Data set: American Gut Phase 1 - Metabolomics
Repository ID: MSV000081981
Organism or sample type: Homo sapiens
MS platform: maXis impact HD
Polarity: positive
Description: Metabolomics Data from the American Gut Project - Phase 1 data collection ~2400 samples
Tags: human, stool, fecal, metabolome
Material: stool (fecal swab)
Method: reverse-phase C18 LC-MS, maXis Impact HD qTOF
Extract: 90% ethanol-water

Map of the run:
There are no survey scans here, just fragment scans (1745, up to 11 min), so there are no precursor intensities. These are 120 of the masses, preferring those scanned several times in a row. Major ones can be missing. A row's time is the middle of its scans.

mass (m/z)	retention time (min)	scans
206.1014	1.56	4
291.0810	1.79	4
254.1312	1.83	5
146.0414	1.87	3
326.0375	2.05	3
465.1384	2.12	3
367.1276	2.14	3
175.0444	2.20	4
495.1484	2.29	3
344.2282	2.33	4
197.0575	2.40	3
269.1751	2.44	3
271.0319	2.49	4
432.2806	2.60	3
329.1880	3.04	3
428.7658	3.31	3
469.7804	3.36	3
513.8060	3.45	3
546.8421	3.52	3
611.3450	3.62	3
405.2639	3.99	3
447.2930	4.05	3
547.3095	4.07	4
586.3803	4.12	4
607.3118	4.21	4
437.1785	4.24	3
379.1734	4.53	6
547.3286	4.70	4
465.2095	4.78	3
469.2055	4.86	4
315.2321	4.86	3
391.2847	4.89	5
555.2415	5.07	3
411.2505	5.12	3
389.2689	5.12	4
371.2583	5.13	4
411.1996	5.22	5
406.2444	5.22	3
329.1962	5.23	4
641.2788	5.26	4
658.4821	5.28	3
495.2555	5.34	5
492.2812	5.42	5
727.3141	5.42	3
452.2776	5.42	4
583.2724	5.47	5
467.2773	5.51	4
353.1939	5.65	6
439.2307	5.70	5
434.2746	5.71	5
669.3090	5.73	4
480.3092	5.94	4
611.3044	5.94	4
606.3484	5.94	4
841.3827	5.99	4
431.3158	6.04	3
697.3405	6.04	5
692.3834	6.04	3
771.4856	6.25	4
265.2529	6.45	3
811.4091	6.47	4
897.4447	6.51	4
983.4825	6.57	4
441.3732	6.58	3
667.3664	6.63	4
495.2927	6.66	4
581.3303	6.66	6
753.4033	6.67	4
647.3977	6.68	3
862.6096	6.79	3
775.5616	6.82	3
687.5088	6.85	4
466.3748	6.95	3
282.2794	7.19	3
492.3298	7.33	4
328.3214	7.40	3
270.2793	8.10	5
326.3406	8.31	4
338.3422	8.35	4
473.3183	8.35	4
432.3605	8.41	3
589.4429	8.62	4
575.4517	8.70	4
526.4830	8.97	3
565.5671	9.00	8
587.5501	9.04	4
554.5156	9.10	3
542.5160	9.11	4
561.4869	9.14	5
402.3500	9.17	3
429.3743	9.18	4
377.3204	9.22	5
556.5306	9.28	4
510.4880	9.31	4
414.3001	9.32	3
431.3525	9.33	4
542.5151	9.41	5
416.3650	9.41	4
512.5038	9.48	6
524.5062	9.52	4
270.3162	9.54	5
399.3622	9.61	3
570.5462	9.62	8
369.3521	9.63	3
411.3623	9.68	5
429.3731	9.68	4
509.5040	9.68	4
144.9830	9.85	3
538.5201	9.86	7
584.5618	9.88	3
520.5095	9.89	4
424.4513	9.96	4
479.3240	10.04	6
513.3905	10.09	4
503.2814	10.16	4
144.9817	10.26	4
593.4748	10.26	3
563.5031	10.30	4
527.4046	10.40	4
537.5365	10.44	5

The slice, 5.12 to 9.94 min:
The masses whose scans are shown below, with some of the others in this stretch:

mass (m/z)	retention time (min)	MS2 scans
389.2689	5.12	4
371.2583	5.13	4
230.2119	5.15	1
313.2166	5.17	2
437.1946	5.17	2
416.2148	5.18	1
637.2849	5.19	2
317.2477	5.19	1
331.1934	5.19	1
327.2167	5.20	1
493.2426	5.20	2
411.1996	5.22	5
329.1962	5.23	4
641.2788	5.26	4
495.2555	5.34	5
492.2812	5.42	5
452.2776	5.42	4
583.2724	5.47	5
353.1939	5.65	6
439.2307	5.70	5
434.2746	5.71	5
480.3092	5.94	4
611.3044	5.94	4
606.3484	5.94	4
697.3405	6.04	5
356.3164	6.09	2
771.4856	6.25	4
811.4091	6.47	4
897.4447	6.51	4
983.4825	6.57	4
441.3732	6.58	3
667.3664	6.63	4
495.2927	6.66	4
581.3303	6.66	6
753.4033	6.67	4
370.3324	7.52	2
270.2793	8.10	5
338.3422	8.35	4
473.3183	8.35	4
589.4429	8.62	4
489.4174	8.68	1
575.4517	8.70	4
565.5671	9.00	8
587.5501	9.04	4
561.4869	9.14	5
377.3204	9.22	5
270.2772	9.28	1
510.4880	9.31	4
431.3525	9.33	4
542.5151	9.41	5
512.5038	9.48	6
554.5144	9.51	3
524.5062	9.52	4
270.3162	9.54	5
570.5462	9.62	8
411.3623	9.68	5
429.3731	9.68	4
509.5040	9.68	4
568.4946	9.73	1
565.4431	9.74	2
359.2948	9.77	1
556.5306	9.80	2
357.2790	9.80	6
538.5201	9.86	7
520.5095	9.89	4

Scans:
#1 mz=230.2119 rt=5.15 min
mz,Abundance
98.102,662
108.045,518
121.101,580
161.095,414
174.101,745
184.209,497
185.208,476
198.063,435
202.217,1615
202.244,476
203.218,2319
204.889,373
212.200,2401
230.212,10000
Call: Composition C13H28NO2+; not identified further. This scan alone may not settle the call.

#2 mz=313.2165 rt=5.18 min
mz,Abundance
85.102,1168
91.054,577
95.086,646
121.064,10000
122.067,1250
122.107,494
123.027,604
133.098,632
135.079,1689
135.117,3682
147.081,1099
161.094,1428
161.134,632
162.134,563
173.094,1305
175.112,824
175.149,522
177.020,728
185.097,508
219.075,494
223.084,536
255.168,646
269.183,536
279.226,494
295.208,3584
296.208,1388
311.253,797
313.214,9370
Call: Ion C21H29O2+, likely [M+H]+ of C21H28O2; structure open. This scan alone may not settle the call. Confidence 0.87.
Candidates for C21H28O2 [M+H]+, with the chance of each: Delta(1)-progesterone, CC(=O)C1CCC2C3CCC4=CC(=O)C=CC4(C)C3CCC12C, p=0.42; 18-hydroxypregna-1,4,20-trien-3-one, C=CC1CCC2C3CCC4=CC(=O)C=CC4(C)C3CCC12CO, p=0.07; CC(=O)C1CCC2C3CCC4(C=CC(=O)C=C4C)C3CCC12C, p=0.03; none of these, p=0.48
Fragment ions: 85.102 C6H13+; 91.054 C7H7+; 95.086 C7H11+; 121.064 C8H9O+; 135.079 C9H11O+; 135.117 C10H15+; 147.081 C10H11O+; 175.112 C12H15O+; 175.149 C13H19+; 313.214 C21H29O2+ precursor

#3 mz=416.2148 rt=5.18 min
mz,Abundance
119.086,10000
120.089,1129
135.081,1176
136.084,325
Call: Small ions: 135.081 C9H11O+, 119.086 C9H11+.

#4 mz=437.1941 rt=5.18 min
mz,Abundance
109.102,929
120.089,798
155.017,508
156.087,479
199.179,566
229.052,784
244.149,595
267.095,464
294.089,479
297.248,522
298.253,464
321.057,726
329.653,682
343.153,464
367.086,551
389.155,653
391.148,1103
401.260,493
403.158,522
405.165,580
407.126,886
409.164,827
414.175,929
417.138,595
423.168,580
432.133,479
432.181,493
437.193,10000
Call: Tentative composition C24H30NaO6+. This scan alone may not settle the call.

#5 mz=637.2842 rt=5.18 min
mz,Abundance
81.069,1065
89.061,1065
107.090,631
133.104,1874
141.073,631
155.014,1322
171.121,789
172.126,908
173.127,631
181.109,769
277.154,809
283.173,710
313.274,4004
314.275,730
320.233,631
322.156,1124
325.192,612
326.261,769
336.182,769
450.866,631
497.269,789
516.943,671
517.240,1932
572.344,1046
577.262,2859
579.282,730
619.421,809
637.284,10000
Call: Tentative composition C30H46NaO13+. This scan alone may not settle the call.

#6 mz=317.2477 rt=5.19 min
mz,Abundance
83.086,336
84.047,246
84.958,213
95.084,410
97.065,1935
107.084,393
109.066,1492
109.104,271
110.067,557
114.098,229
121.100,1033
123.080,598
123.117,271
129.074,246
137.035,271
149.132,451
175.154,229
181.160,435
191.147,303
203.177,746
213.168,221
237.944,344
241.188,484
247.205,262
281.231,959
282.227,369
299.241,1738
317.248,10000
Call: Composition C21H33O2+; not identified further.

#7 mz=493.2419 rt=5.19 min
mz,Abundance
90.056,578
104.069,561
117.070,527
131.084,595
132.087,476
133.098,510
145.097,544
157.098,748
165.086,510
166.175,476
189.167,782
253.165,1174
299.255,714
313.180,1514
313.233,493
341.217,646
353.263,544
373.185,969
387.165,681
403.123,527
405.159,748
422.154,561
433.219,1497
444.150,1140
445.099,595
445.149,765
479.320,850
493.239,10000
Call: Tentative composition C24H38NaO9+. This scan alone may not settle the call.

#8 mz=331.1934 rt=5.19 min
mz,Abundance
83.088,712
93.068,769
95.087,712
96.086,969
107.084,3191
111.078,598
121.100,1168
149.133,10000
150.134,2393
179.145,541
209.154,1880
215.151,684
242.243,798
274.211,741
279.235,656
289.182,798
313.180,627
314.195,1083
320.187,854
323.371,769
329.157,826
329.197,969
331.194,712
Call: Small ions: 149.133 C11H17+, 121.100 C9H13+.

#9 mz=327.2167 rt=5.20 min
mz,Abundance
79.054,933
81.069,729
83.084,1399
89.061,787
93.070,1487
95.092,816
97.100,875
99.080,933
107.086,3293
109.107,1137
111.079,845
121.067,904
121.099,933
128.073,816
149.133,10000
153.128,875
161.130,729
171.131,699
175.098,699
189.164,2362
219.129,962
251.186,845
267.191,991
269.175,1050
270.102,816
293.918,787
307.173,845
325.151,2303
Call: Tentative composition C18H31O5+. Confidence 0.58.
Candidates for C18H30O5 [M+H]+, with the chance of each: CC(=O)OCC12C(CO)CCCC1C(C)(C)CCC2OC(C)=O, p=0.07; dimethyl 2-(2-oxododec-11-enyl)butanedioate, C=CCCCCCCCCC(=O)CC(CC(=O)OC)C(=O)OC, p=0.03; none of these, p=0.90
Fragment ions: 79.054 C6H7+; 93.070 C7H9+; 99.080 C6H11O+; 107.086 C8H11+; 149.133 C11H17+; 153.128 C10H17O+; 189.164 C14H21+; 251.186 C12H27O5+; 269.175 C15H25O4+

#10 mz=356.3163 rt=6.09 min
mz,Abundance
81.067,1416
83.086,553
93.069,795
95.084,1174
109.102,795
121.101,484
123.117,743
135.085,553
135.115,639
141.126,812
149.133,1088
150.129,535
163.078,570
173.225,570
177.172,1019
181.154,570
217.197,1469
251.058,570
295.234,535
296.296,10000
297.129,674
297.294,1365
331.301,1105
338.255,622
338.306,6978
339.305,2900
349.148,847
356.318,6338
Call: Composition C21H42NO3+; not identified further. Confidence 0.99.
Fragment ions: 83.086 C6H11+; 109.102 C8H13+; 121.101 C9H13+; 123.117 C9H15+; 141.126 C9H17O+; 296.296 C19H38NO+; 338.306 C21H40NO2+; 356.318 C21H42NO3+ precursor

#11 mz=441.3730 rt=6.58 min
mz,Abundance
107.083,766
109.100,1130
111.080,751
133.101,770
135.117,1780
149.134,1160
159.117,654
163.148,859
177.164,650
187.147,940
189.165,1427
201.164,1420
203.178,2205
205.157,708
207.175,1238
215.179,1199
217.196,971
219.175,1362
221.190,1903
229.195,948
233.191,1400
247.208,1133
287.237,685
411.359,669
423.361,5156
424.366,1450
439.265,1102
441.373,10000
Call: Composition C30H49O2+; not identified further. Confidence 1.00. Class: Prenol lipids.
Fragment ions: 109.100 C8H13+; 111.080 C7H11O+; 133.101 C10H13+; 135.117 C10H15+; 159.117 C12H15+; 163.148 C12H19+; 177.164 C13H21+; 187.147 C14H19+; 201.164 C15H21+; 203.178 C15H23+; 207.175 C14H23O+; 215.179 C16H23+; 217.196 C16H25+; 221.190 C15H25O+; 229.195 C17H25+; 287.237 C20H31O+; 411.359 C29H47O+; 423.361 C30H47O+; 441.373 C30H49O2+ precursor

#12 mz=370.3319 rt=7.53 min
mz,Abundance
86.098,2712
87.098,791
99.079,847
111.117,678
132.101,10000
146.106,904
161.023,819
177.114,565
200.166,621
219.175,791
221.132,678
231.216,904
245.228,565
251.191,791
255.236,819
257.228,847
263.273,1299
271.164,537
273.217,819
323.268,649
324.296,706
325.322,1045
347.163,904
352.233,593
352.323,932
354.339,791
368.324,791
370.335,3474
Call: Composition C22H44NO3+; not identified further. Confidence 1.00.
Fragment ions: 111.117 C8H15+; 132.101 C6H14NO2+; 263.273 C19H35+; 370.335 C22H44NO3+ precursor

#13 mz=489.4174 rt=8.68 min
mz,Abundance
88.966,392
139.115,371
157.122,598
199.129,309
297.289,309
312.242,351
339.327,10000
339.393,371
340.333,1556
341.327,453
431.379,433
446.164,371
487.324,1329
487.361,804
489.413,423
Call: Ion C28H57O6+, likely [M+H]+ of C28H56O6; structure open. Confidence 0.94. Class: Fatty Acyls.
Candidates for C28H56O6 [M+H]+, with the chance of each: CCCCCCCCCCCCCCCCCCCC(=O)OCCOCCOCCOCCO (in silico), p=0.19; none of these, p=0.81
Fragment ions: 157.122 C9H17O2+; 339.327 C22H43O2+; 489.413 C28H57O6+ precursor

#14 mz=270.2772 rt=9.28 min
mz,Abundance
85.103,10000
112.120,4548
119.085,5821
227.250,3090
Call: Tentative composition C17H36NO+. This scan alone may not settle the call.

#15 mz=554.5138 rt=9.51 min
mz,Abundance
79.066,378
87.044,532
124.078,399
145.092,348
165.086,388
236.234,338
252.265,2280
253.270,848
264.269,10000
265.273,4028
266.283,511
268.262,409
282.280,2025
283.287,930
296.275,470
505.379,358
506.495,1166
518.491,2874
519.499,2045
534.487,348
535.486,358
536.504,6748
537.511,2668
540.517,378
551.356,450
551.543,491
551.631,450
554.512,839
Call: Ion C34H68NO4+, likely [M+H]+ of C34H67NO4; structure open. Confidence 0.96. Class: Organooxygen compounds.
Fragment ions: 87.044 C4H7O2+; 264.269 C18H34N+; 266.283 C18H36N+; 268.262 C17H34NO+; 282.280 C18H36NO+; 506.495 C33H64NO2+; 518.491 C34H64NO2+; 536.504 C34H66NO3+; 554.512 C34H68NO4+ precursor

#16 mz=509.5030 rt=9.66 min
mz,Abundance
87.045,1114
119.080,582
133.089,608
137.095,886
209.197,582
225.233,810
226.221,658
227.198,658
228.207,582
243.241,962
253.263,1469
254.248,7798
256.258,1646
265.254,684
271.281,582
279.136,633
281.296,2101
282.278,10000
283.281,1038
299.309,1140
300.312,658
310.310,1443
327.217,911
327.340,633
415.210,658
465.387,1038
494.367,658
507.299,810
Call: Tentative composition C32H65N2O2+. Confidence 0.63. Class: Fatty Acyls.
Fragment ions: 225.233 C14H29N2+; 243.241 C14H31N2O+; 253.263 C16H33N2+; 254.248 C16H32NO+; 281.296 C18H37N2+; 282.278 C18H36NO+; 310.310 C20H40NO+

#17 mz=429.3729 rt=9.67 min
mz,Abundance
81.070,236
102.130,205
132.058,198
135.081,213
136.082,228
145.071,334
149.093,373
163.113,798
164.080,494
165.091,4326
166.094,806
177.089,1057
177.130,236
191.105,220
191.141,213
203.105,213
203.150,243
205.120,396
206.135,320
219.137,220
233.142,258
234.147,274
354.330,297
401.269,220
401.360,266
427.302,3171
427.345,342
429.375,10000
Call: Composition C29H49O2+; not identified further. This scan alone may not settle the call.

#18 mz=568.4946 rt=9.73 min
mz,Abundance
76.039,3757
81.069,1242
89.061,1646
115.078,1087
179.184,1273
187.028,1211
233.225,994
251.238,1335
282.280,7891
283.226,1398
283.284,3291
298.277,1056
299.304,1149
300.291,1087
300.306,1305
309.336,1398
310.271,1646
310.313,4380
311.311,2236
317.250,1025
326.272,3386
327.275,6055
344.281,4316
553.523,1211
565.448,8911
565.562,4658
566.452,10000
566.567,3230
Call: Tentative composition C34H66NO5+.

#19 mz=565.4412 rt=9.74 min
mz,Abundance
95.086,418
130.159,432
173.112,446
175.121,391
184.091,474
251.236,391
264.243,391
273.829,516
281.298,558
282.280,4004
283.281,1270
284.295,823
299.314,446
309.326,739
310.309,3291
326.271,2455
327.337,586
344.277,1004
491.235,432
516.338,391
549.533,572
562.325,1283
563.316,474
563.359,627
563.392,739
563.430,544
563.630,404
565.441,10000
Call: Tentative composition C32H62NaO6+. This ion alone may not settle the call.

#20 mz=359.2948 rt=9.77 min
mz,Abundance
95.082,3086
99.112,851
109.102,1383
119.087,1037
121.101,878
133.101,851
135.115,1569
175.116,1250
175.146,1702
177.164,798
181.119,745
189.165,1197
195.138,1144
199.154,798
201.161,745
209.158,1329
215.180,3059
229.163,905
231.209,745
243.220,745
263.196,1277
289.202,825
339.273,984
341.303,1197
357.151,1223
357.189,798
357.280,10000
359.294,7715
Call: Tentative composition C24H39O2+.

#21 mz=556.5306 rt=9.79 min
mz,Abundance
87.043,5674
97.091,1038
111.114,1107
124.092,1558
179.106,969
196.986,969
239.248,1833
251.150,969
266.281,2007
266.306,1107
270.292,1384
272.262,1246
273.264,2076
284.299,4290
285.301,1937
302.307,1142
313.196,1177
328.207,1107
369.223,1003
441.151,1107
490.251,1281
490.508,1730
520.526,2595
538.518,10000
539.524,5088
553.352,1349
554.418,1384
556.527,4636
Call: A weak lead: Cer 34:0;O3, C34H69NO4, [M+H]+.

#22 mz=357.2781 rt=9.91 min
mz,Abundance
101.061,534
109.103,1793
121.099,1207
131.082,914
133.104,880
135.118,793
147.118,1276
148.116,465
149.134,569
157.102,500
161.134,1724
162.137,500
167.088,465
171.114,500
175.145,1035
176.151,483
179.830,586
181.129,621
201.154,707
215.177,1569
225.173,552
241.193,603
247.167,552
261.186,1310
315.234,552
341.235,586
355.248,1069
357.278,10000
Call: Tentative composition C24H37O2+.

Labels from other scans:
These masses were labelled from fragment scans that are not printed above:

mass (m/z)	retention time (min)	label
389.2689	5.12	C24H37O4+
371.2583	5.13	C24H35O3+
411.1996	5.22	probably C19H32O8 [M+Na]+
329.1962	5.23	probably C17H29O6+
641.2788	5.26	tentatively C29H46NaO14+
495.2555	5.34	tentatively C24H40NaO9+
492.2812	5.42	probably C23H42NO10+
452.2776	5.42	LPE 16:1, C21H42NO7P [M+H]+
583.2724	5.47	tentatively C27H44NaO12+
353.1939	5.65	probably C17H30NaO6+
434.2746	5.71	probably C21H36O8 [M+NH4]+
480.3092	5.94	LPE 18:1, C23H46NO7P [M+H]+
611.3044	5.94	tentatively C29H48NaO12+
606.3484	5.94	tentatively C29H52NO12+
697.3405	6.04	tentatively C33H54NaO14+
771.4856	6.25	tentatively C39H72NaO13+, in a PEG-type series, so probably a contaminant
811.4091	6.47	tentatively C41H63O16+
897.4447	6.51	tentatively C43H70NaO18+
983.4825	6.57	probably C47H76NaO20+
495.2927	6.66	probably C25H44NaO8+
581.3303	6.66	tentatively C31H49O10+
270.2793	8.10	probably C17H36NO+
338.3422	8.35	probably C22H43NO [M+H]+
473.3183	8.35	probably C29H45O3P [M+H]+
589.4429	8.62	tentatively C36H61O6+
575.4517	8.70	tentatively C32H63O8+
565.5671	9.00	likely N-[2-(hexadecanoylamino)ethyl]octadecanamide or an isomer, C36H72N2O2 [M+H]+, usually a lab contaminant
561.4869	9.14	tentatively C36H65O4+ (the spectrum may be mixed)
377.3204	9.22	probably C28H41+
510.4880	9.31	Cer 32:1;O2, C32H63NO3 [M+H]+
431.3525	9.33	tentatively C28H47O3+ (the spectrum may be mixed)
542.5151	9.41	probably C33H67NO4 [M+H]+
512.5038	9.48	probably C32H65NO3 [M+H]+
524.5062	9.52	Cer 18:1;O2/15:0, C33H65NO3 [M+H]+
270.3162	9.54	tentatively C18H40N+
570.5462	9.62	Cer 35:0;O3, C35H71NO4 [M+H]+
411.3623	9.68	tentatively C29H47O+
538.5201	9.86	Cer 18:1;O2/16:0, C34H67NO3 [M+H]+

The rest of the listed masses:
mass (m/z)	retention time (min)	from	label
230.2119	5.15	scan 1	probably C13H28NO2+
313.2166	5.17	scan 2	probably C21H28O2 [M+H]+
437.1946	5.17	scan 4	tentatively C24H30NaO6+
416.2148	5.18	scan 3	unknown
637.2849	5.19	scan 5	tentatively C30H46NaO13+
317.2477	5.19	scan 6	probably C21H33O2+
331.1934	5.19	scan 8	unknown
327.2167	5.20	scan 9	tentatively C18H31O5+
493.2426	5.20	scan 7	tentatively C24H38NaO9+
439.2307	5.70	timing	probably [M+Na]+ of the molecule that gives 434.2746 (C21H36O8)
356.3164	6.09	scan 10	C21H42NO3+
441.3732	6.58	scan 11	C30H49O2+
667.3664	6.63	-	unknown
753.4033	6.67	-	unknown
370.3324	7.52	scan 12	C22H44NO3+
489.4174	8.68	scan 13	probably C28H56O6 [M+H]+
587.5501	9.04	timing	probably [M+Na]+ of the molecule that gives 565.5671 (likely N-[2-(hexadecanoylamino)ethyl]octadecanamide or an isomer), usually a lab contaminant
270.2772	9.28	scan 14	tentatively C17H36NO+
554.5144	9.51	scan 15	probably C34H67NO4 [M+H]+
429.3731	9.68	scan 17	probably C29H49O2+
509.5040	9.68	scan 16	tentatively C32H65N2O2+
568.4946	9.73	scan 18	tentatively C34H66NO5+
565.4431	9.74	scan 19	tentatively C32H62NaO6+
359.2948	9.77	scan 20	tentatively C24H39O2+
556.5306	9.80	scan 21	tentatively Cer 34:0;O3, C34H69NO4 [M+H]+
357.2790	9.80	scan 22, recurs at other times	tentatively C24H37O2+ (perhaps background, or a peak's tail)
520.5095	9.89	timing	probably [M+H-H2O]+ of the molecule that gives 538.5201 (Cer 18:1;O2/16:0)

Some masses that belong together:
- At 5.71 min, 2 masses probably come from one molecule, C21H36O8: 434.2746 [M+NH4]+ and 439.2307 [M+Na]+.
- At 9.00 min, 2 masses probably come from one molecule, likely N-[2-(hexadecanoylamino)ethyl]octadecanamide or an isomer (C36H72N2O2), usually a lab contaminant: 565.5671 [M+H]+ and 587.5501 [M+Na]+.
- At 9.86 min, 2 masses probably come from one molecule, Cer 18:1;O2/16:0 (C34H67NO3): 538.5201 [M+H]+ and 520.5095 [M+H-H2O]+.